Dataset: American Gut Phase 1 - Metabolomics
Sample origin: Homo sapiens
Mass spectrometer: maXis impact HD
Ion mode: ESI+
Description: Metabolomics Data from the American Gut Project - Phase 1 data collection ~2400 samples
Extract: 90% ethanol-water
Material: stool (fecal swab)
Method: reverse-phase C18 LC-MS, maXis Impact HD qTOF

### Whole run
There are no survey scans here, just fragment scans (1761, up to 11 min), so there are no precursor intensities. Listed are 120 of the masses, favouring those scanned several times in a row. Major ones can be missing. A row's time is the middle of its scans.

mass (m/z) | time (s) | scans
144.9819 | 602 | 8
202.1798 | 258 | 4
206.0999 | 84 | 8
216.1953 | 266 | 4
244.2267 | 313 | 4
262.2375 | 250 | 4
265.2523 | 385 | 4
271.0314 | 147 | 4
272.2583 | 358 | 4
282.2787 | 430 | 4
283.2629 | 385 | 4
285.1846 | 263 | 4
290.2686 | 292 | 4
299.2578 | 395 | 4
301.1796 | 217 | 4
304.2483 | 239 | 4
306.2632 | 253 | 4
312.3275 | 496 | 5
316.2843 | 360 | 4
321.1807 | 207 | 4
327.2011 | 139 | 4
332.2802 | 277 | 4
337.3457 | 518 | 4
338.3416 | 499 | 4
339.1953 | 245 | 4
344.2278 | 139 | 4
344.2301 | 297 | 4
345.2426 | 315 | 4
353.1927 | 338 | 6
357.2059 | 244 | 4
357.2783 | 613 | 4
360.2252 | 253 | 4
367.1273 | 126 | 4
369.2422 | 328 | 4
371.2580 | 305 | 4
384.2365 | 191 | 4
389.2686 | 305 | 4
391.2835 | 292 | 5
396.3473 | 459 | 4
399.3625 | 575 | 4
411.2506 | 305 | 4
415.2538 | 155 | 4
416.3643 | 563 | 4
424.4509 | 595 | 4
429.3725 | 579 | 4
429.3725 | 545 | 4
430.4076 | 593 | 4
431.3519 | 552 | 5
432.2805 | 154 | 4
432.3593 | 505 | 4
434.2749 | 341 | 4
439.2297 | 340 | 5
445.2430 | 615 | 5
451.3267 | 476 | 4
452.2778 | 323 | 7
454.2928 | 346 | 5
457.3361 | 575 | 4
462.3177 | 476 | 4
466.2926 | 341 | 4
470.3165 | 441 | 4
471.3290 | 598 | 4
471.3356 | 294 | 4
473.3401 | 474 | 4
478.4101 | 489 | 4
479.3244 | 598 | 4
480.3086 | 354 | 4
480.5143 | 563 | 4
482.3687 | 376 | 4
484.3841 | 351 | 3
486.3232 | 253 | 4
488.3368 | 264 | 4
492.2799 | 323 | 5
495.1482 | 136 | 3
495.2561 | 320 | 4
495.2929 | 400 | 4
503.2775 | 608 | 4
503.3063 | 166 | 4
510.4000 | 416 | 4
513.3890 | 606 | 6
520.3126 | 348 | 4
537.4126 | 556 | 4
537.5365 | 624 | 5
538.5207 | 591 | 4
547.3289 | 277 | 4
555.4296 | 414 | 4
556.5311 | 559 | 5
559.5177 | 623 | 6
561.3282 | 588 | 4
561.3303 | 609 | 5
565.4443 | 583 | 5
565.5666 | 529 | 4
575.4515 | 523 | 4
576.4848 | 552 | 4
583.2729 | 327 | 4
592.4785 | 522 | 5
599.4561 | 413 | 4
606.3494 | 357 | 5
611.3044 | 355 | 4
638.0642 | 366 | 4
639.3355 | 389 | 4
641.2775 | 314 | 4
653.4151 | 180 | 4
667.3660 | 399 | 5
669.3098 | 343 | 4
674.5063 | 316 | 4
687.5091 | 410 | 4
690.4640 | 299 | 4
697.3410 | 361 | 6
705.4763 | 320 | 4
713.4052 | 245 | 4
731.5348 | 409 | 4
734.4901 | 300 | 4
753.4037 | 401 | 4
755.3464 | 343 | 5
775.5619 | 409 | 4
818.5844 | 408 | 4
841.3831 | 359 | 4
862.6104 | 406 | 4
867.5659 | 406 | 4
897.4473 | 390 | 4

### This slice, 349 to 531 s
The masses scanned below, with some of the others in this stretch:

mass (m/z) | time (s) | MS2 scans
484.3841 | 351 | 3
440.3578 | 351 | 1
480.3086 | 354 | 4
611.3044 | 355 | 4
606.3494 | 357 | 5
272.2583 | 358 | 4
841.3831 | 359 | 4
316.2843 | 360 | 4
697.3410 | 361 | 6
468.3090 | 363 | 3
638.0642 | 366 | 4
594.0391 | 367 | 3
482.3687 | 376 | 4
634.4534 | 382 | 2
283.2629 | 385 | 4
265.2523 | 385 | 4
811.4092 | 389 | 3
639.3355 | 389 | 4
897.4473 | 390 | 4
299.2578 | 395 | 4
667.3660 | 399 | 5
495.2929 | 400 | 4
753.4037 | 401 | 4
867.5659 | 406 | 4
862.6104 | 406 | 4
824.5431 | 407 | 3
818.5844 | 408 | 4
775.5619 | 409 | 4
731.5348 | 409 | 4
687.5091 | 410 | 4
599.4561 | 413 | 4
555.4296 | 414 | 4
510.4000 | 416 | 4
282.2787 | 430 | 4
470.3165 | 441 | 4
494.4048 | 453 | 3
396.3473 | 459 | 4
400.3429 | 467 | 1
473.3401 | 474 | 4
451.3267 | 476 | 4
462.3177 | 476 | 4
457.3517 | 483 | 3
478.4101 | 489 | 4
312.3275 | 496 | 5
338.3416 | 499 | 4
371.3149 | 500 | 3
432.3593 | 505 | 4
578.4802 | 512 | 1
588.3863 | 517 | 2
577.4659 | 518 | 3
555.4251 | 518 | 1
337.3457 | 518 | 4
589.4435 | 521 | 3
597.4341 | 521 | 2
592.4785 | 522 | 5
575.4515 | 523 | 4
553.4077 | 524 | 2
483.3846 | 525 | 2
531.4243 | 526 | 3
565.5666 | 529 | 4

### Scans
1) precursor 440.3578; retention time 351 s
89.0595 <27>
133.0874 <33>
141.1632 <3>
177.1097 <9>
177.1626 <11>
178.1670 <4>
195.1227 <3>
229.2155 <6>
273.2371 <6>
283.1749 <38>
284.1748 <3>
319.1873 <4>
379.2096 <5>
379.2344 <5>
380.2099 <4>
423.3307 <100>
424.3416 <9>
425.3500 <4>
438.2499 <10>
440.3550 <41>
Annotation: Ion formula C22H50NO7+; adduct and structure open. (p = 0.99). Likely class: Organooxygen compounds.
Peaks: 440.3550 = precursor; 423.3307 = C22H47O7+; 283.1749 = C12H27O7+; 229.2155 = C14H29O2+; 177.1626 = C13H21+; 89.0595 = C4H9O2+

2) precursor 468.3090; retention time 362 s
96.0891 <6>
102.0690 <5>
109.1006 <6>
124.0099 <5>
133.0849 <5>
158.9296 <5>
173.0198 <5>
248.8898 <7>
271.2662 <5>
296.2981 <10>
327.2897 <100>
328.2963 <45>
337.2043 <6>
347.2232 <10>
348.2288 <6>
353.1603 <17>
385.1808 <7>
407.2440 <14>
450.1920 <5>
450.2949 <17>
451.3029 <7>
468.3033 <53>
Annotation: LPE 17:0, C22H46NO7P, [M+H]+; lysophosphatidylethanolamine by its class-specific fragments.
Peaks: 468.3033 = precursor; 450.2949 = C22H45NO6P+; 348.2288 = C17H35NO4P+; 327.2897 = C20H39O3+; 173.0198 = C3H10O6P+; 133.0849 = C6H13O3+; 109.1006 = C8H13+

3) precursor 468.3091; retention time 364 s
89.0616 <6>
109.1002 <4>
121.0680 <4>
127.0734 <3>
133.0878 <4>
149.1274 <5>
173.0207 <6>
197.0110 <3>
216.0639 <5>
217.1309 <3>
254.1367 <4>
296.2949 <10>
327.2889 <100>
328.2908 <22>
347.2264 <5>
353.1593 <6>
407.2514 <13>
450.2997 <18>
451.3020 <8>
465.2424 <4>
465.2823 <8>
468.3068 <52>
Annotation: Fragments are those of a lysophosphatidylethanolamine. Mass fits LPE 17:0, C22H46NO7P, as [M+H]+. The spectrum gives chain length, not branching or attachment site.
Peaks: 468.3068 = precursor; 450.2997 = C22H45NO6P+; 327.2889 = C20H39O3+; 296.2949 = C19H38NO+; 173.0207 = C3H10O6P+; 109.1002 = C8H13+

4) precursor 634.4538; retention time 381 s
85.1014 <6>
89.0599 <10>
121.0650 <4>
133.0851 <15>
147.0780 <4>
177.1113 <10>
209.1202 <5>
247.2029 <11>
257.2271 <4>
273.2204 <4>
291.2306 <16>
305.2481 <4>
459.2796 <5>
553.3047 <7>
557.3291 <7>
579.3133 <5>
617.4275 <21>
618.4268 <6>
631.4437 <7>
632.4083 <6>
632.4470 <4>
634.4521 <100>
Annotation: Ion formula C33H64NO10+; adduct and structure open. (p = 1.00).
Peaks: 634.4521 = precursor; 617.4275 = C33H61O10+; 459.2796 = C23H41NO8+•; 305.2481 = C20H33O2+; 291.2306 = C19H31O2+; 273.2204 = C19H29O+; 257.2271 = C19H29+; 209.1202 = C15H15N+•; 177.1113 = C8H17O4+; 133.0851 = C6H13O3+; 121.0650 = C8H9O+; 89.0599 = C4H9O2+; 85.1014 = C6H13+

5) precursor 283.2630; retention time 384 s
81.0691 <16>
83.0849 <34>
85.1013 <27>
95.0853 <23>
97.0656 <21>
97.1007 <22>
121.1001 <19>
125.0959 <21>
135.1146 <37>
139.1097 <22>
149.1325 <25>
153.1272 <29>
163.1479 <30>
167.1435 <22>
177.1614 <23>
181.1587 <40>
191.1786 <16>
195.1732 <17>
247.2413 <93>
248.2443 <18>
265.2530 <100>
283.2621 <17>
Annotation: Ion formula C18H35O2+; adduct and structure open. (p = 1.00).
Peaks: 283.2621 = precursor; 265.2530 = C18H33O+; 247.2413 = C18H31+; 195.1732 = C13H23O+; 181.1587 = C12H21O+; 167.1435 = C11H19O+; 153.1272 = C10H17O+; 149.1325 = C11H17+; 125.0959 = C8H13O+; 121.1001 = C9H13+; 97.1007 = C7H13+; 97.0656 = C6H9O+; 95.0853 = C7H11+; 85.1013 = C6H13+; 83.0849 = C6H11+; 81.0691 = C6H9+

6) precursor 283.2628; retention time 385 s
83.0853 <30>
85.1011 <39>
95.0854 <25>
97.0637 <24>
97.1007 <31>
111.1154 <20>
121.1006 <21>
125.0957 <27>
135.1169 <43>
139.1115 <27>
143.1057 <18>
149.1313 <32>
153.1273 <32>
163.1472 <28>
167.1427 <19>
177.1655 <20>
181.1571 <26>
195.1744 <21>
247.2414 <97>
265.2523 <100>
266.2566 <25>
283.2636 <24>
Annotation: Ion formula C18H35O2+; adduct and structure open. (p = 1.00).
Peaks: 283.2636 = precursor; 265.2523 = C18H33O+; 247.2414 = C18H31+; 195.1744 = C13H23O+; 167.1427 = C11H19O+; 153.1273 = C10H17O+; 149.1313 = C11H17+; 143.1057 = C8H15O2+; 139.1115 = C9H15O+; 135.1169 = C10H15+; 125.0957 = C8H13O+; 121.1006 = C9H13+; 97.1007 = C7H13+; 97.0637 = C6H9O+; 95.0854 = C7H11+; 85.1011 = C6H13+; 83.0853 = C6H11+

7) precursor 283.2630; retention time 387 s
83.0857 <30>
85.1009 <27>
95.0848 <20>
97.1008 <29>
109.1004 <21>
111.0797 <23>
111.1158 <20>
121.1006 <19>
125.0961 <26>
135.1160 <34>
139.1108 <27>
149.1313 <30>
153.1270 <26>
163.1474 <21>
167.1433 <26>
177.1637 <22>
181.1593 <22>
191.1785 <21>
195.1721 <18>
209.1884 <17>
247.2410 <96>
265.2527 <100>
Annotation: Ion formula C18H35O2+; adduct and structure open. (p = 1.00).
Peaks: 265.2527 = C18H33O+; 247.2410 = C18H31+; 209.1884 = C14H25O+; 181.1593 = C12H21O+; 167.1433 = C11H19O+; 153.1270 = C10H17O+; 149.1313 = C11H17+; 139.1108 = C9H15O+; 135.1160 = C10H15+; 125.0961 = C8H13O+; 121.1006 = C9H13+; 111.1158 = C8H15+; 111.0797 = C7H11O+; 109.1004 = C8H13+; 97.1008 = C7H13+; 95.0848 = C7H11+; 85.1009 = C6H13+; 83.0857 = C6H11+

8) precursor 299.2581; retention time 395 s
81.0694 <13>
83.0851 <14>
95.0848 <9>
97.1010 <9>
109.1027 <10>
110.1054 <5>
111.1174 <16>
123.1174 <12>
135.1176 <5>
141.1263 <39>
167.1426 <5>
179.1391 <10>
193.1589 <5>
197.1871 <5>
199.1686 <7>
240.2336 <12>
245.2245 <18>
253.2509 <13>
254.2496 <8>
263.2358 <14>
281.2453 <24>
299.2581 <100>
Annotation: Ion formula C18H35O3+; adduct and structure open. (p = 1.00).
Peaks: 299.2581 = precursor; 281.2453 = C18H33O2+; 263.2358 = C18H31O+; 253.2509 = C17H33O+; 245.2245 = C18H29+; 199.1686 = C12H23O2+; 167.1426 = C11H19O+; 141.1263 = C9H17O+; 123.1174 = C9H15+; 111.1174 = C8H15+; 97.1010 = C7H13+; 95.0848 = C7H11+; 83.0851 = C6H11+; 81.0694 = C6H9+

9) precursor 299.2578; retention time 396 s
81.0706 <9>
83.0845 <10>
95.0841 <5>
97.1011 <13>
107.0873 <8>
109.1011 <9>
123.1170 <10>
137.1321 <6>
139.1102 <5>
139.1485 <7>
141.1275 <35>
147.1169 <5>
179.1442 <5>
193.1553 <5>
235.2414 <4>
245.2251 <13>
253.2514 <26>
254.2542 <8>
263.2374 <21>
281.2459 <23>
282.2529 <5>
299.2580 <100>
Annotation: Ion formula C18H35O3+; adduct and structure open. (p = 1.00).
Peaks: 299.2580 = precursor; 281.2459 = C18H33O2+; 263.2374 = C18H31O+; 253.2514 = C17H33O+; 245.2251 = C18H29+; 235.2414 = C17H31+; 147.1169 = C11H15+; 141.1275 = C9H17O+; 139.1485 = C10H19+; 137.1321 = C10H17+; 123.1170 = C9H15+; 109.1011 = C8H13+; 97.1011 = C7H13+; 83.0845 = C6H11+; 81.0706 = C6H9+

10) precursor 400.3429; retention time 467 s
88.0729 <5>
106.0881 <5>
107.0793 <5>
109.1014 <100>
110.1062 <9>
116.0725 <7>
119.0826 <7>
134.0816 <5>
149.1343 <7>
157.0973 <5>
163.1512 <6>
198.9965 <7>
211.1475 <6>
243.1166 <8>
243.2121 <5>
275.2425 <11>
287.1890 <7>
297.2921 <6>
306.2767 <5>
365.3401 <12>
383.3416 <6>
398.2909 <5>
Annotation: Ion formula C23H46NO4+; adduct and structure open. (p = 0.95).
Peaks: 306.2767 = C20H36NO+; 211.1475 = C16H19+; 134.0816 = C5H12NO3+; 109.1014 = C8H13+

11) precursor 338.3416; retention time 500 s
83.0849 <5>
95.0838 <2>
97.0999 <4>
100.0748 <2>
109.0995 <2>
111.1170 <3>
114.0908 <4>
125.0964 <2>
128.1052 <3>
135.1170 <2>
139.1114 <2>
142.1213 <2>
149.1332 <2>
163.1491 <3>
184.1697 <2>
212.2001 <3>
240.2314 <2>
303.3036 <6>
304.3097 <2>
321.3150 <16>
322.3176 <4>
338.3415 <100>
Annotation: Ion C22H44NO+, likely [M+H]+ of C22H43NO; structure open. (p = 0.97). Likely class: Fatty Acyls.
Peaks: 338.3415 = precursor; 321.3150 = C22H41O+; 303.3036 = C22H39+; 240.2314 = C15H30NO+; 212.2001 = C13H26NO+; 184.1697 = C11H22NO+; 139.1114 = C9H15O+; 135.1170 = C10H15+; 125.0964 = C8H13O+; 114.0908 = C6H12NO+; 111.1170 = C8H15+; 100.0748 = C5H10NO+; 83.0849 = C6H11+

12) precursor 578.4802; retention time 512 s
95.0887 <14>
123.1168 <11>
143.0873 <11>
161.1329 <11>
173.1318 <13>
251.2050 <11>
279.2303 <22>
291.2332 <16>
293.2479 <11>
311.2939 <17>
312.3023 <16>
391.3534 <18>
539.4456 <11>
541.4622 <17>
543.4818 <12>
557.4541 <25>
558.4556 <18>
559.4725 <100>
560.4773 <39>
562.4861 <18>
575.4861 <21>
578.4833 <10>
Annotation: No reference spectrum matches. No formula scored well. Small ions: 173.1318 C13H17+, 161.1329 C12H17+, 123.1168 C9H15+.

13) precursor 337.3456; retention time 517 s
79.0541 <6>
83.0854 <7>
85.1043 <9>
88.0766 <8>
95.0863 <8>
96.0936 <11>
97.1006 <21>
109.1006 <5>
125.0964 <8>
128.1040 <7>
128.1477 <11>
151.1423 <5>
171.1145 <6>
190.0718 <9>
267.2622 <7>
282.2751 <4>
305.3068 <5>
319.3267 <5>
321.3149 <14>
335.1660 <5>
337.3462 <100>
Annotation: Ion C23H45O+, likely [M+H]+ of C23H44O; structure open. A better scan would help confirm this. (p = 0.74).
Chance of each structure for C23H44O [M+H]+: tricos-14-en-6-one, CCCCCCCCC=CCCCCCCCC(=O)CCCCC (0.11); 2-methyldocos-13-en-3-one, CCCCCCCCC=CCCCCCCCCCC(=O)C(C)C (0.03); CCCCCCC=CCCCCC(=O)CCCCCCCCCC (in silico) (0.03); other (0.83)
Peaks: 337.3462 = precursor; 321.3149 = C22H41O+; 125.0964 = C8H13O+; 109.1006 = C8H13+; 97.1006 = C7H13+; 95.0863 = C7H11+; 83.0854 = C6H11+; 79.0541 = C6H7+

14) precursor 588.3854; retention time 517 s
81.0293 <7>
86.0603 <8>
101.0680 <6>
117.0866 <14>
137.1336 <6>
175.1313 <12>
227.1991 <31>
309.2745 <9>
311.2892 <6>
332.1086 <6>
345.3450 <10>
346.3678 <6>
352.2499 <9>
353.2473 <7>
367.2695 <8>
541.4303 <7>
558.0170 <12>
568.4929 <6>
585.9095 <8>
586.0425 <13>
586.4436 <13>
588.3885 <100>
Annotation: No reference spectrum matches. No formula scored well. Small ions: 86.0603 C4H8NO+.

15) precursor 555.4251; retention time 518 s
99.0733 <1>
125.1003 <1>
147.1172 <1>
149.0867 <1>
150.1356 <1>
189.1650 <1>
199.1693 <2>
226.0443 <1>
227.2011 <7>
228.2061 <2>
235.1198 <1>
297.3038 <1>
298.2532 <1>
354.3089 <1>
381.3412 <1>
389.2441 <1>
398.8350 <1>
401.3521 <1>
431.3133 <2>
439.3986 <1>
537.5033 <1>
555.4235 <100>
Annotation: Ion formula probably C30H60NaO7+. A better scan would help confirm this.

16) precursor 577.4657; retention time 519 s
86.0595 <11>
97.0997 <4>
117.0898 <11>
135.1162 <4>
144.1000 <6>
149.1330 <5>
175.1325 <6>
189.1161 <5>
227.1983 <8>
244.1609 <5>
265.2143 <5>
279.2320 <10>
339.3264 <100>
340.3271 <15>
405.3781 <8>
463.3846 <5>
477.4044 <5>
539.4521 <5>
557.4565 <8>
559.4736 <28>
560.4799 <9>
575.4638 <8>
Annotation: Ion formula probably C32H65O8+. A better scan would help confirm this. (p = 0.79).
Peaks: 339.3264 = C22H43O2+; 279.2320 = C18H31O2+; 265.2143 = C17H29O2+; 175.1325 = C9H19O3+; 149.1330 = C11H17+; 135.1162 = C10H15+

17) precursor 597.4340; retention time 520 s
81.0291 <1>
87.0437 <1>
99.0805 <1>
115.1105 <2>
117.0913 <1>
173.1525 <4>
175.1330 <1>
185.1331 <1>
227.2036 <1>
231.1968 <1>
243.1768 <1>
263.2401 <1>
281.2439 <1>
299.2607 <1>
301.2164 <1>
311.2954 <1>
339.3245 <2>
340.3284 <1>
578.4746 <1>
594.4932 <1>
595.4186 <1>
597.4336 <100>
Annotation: Ion formula probably C32H62NaO8+. Another ion of the same compound would help confirm this. (p = 0.64).
Peaks: 597.4336 = precursor; 339.3245 = C22H43O2+; 311.2954 = C20H39O2+; 301.2164 = C20H29O2+; 281.2439 = C16H34NaO2+; 185.1331 = C14H17+; 175.1330 = C9H19O3+; 173.1525 = C10H21O2+; 117.0913 = C6H13O2+; 115.1105 = C7H15O+; 99.0805 = C6H11O+; 87.0437 = C4H7O2+

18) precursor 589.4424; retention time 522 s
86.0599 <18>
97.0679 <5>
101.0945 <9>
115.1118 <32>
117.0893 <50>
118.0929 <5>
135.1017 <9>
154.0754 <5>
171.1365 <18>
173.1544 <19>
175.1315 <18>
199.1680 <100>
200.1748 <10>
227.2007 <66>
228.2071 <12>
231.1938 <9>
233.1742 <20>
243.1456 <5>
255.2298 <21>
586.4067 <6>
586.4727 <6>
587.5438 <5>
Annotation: Ion formula probably C36H61O6+. A better scan would help confirm this. (p = 0.69).
Peaks: 255.2298 = C16H31O2+; 233.1742 = C12H25O4+; 231.1938 = C13H27O3+; 227.2007 = C14H27O2+; 199.1680 = C12H23O2+; 175.1315 = C9H19O3+; 135.1017 = C6H15O3+; 115.1118 = C7H15O+

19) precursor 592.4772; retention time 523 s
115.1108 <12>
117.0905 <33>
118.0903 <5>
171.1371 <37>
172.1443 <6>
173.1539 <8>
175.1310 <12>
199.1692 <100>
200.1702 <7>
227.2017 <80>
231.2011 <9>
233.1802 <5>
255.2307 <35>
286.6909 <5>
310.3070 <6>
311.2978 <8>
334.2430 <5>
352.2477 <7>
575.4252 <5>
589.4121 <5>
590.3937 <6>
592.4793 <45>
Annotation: Ion formula probably C32H66NO8+. Another ion of the same compound would help confirm this. (p = 0.79).
Peaks: 592.4793 = precursor; 255.2307 = C16H31O2+; 199.1692 = C12H23O2+; 173.1539 = C10H21O2+; 171.1371 = C10H19O2+; 117.0905 = C6H13O2+; 115.1108 = C7H15O+

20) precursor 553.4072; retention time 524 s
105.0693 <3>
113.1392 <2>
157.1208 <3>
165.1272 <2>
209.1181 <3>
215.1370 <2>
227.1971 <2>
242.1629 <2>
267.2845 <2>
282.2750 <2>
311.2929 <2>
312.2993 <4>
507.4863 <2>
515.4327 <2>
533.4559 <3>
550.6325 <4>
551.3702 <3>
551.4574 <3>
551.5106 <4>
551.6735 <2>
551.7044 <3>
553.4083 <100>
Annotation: Ion formula probably C30H58NaO7+. A better scan would help confirm this.

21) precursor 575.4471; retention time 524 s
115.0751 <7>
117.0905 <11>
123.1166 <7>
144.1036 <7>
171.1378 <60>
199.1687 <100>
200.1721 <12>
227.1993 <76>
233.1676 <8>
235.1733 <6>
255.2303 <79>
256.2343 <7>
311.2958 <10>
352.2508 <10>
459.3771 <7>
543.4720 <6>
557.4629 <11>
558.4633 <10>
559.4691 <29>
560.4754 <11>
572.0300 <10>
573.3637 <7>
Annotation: Ion formula probably C32H63O8+. (p = 0.64).
Chance of each structure for C32H62O8 [M+H]+: CCCCCCCCCCCCCC(=O)OCCOCCOCCOCCOCCOC(=O)CCCCCCC (in silico) (0.16); other (0.84)
Peaks: 311.2958 = C20H39O2+; 255.2303 = C16H31O2+; 227.1993 = C14H27O2+; 199.1687 = C12H23O2+; 171.1378 = C10H19O2+; 123.1166 = C9H15+; 117.0905 = C6H13O2+; 115.0751 = C6H11O2+

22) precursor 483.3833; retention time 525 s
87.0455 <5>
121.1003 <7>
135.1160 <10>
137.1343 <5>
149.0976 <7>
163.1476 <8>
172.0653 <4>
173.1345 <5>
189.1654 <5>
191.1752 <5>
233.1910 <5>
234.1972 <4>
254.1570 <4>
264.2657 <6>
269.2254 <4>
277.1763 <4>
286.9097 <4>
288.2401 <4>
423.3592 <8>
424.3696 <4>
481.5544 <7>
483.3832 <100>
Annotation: Ion formula probably C32H51O3+.

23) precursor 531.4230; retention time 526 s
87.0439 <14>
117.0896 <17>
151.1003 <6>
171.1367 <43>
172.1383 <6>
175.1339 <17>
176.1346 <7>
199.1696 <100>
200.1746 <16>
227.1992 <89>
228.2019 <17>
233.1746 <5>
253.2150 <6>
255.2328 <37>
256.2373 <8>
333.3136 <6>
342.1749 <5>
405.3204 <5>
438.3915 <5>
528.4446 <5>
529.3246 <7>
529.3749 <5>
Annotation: Ion formula probably C30H59O7+. (p = 0.59).
Chance of each structure for C30H58O7 [M+H]+: CCCCCCCCCCCC(=O)OCCOCCOCCOCCOC(=O)CCCCCCCCC (0.48); other (0.52)
Peaks: 405.3204 = C22H45O6+; 255.2328 = C16H31O2+; 253.2150 = C16H29O2+; 233.1746 = C12H25O4+; 227.1992 = C14H27O2+; 199.1696 = C12H23O2+; 171.1367 = C10H19O2+; 87.0439 = C4H7O2+

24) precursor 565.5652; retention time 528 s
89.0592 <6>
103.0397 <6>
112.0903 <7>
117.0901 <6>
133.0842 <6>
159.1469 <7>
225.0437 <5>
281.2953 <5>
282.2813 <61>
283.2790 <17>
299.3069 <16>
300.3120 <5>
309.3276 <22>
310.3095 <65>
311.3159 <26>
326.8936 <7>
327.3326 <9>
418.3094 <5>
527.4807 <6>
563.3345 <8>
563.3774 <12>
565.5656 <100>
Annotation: Ion formula probably C36H73N2O2+. (p = 0.62).
Chance of each structure for C36H72N2O2 [M+H]+: N-[2-(hexadecanoylamino)ethyl]octadecanamide, CCCCCCCCCCCCCCCCCC(=O)NCCNC(=O)CCCCCCCCCCCCCCC (0.20); N-[4-(hexadecanoylamino)butyl]hexadecanamide, CCCCCCCCCCCCCCCC(=O)NCCCCNC(=O)CCCCCCCCCCCCCCC (0.08); other (0.72)
Peaks: 565.5656 = precursor; 310.3095 = C20H40NO+; 309.3276 = C20H41N2+; 299.3069 = C18H39N2O+; 281.2953 = C18H37N2+; 117.0901 = C6H13O2+

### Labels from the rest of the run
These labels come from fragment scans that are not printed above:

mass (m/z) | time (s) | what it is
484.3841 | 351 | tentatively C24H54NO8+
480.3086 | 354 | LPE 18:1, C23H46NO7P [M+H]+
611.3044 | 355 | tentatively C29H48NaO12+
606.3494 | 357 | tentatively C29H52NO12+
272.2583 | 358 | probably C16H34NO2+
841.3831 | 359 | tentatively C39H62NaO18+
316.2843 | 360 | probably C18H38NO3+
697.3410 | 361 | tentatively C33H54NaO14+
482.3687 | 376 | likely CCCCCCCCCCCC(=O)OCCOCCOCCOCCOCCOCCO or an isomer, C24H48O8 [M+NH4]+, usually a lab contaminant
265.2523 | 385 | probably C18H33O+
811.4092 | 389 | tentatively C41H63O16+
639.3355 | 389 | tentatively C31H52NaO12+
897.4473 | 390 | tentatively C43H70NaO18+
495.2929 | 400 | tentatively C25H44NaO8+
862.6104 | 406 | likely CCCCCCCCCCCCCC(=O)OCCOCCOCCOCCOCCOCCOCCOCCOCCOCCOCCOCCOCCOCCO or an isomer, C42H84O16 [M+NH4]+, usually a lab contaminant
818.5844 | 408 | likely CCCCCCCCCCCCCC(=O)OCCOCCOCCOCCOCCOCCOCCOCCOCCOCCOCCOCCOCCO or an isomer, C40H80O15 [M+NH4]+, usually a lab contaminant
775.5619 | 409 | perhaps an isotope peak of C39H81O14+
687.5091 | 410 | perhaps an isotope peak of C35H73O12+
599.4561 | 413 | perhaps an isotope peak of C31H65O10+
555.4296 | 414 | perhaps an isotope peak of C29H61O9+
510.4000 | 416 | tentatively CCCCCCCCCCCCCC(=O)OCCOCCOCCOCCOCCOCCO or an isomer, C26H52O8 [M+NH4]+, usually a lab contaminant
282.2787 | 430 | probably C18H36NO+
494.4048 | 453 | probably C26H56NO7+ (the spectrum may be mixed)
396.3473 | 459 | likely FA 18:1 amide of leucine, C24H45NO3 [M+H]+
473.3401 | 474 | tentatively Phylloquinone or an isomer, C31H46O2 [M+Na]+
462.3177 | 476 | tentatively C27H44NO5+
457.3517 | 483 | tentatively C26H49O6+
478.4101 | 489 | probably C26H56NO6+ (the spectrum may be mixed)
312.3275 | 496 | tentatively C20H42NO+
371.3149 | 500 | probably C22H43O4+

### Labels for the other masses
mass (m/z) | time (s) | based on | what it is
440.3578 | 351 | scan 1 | C22H50NO7+
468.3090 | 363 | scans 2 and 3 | LPE 17:0, C22H46NO7P [M+H]+
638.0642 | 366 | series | probably a PEG-type polymer or detergent, in a series 44.026 Da apart in neutral mass
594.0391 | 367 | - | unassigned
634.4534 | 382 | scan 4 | C33H64NO10+, in a PEG-type series, so probably a contaminant
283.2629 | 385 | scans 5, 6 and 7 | C18H35O2+
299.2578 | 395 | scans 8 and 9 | C18H35O3+
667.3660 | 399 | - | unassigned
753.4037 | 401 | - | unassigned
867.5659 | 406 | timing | probably [M+Na]+ of the molecule that gives 862.6104 (C42H84O16), usually a lab contaminant
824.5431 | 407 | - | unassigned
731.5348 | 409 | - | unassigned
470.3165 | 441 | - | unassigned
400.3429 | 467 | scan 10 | C23H46NO4+
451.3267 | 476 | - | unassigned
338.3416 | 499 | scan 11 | probably C22H43NO [M+H]+
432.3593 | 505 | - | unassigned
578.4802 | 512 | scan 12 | unassigned
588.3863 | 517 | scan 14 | unassigned
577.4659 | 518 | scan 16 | tentatively C32H65O8+
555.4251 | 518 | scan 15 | tentatively C30H60NaO7+
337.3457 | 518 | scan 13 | probably C23H44O [M+H]+
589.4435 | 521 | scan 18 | tentatively C36H61O6+
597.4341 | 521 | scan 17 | tentatively C32H62NaO8+
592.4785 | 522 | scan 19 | tentatively C32H66NO8+
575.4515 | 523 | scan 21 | tentatively C32H63O8+
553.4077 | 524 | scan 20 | tentatively C30H58NaO7+
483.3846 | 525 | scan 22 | tentatively C32H51O3+
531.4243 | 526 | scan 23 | tentatively C30H59O7+
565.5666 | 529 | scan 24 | tentatively C36H73N2O2+

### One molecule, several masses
- At 406 s, 2 masses probably come from one molecule, likely CCCCCCCCCCCCCC(=O)OCCOCCOCCOCCOCCOCCOCCOCCOCCOCCOCCOCCOCCOCCO or an isomer (C42H84O16), usually a lab contaminant: 862.6104 [M+NH4]+ and 867.5659 [M+Na]+.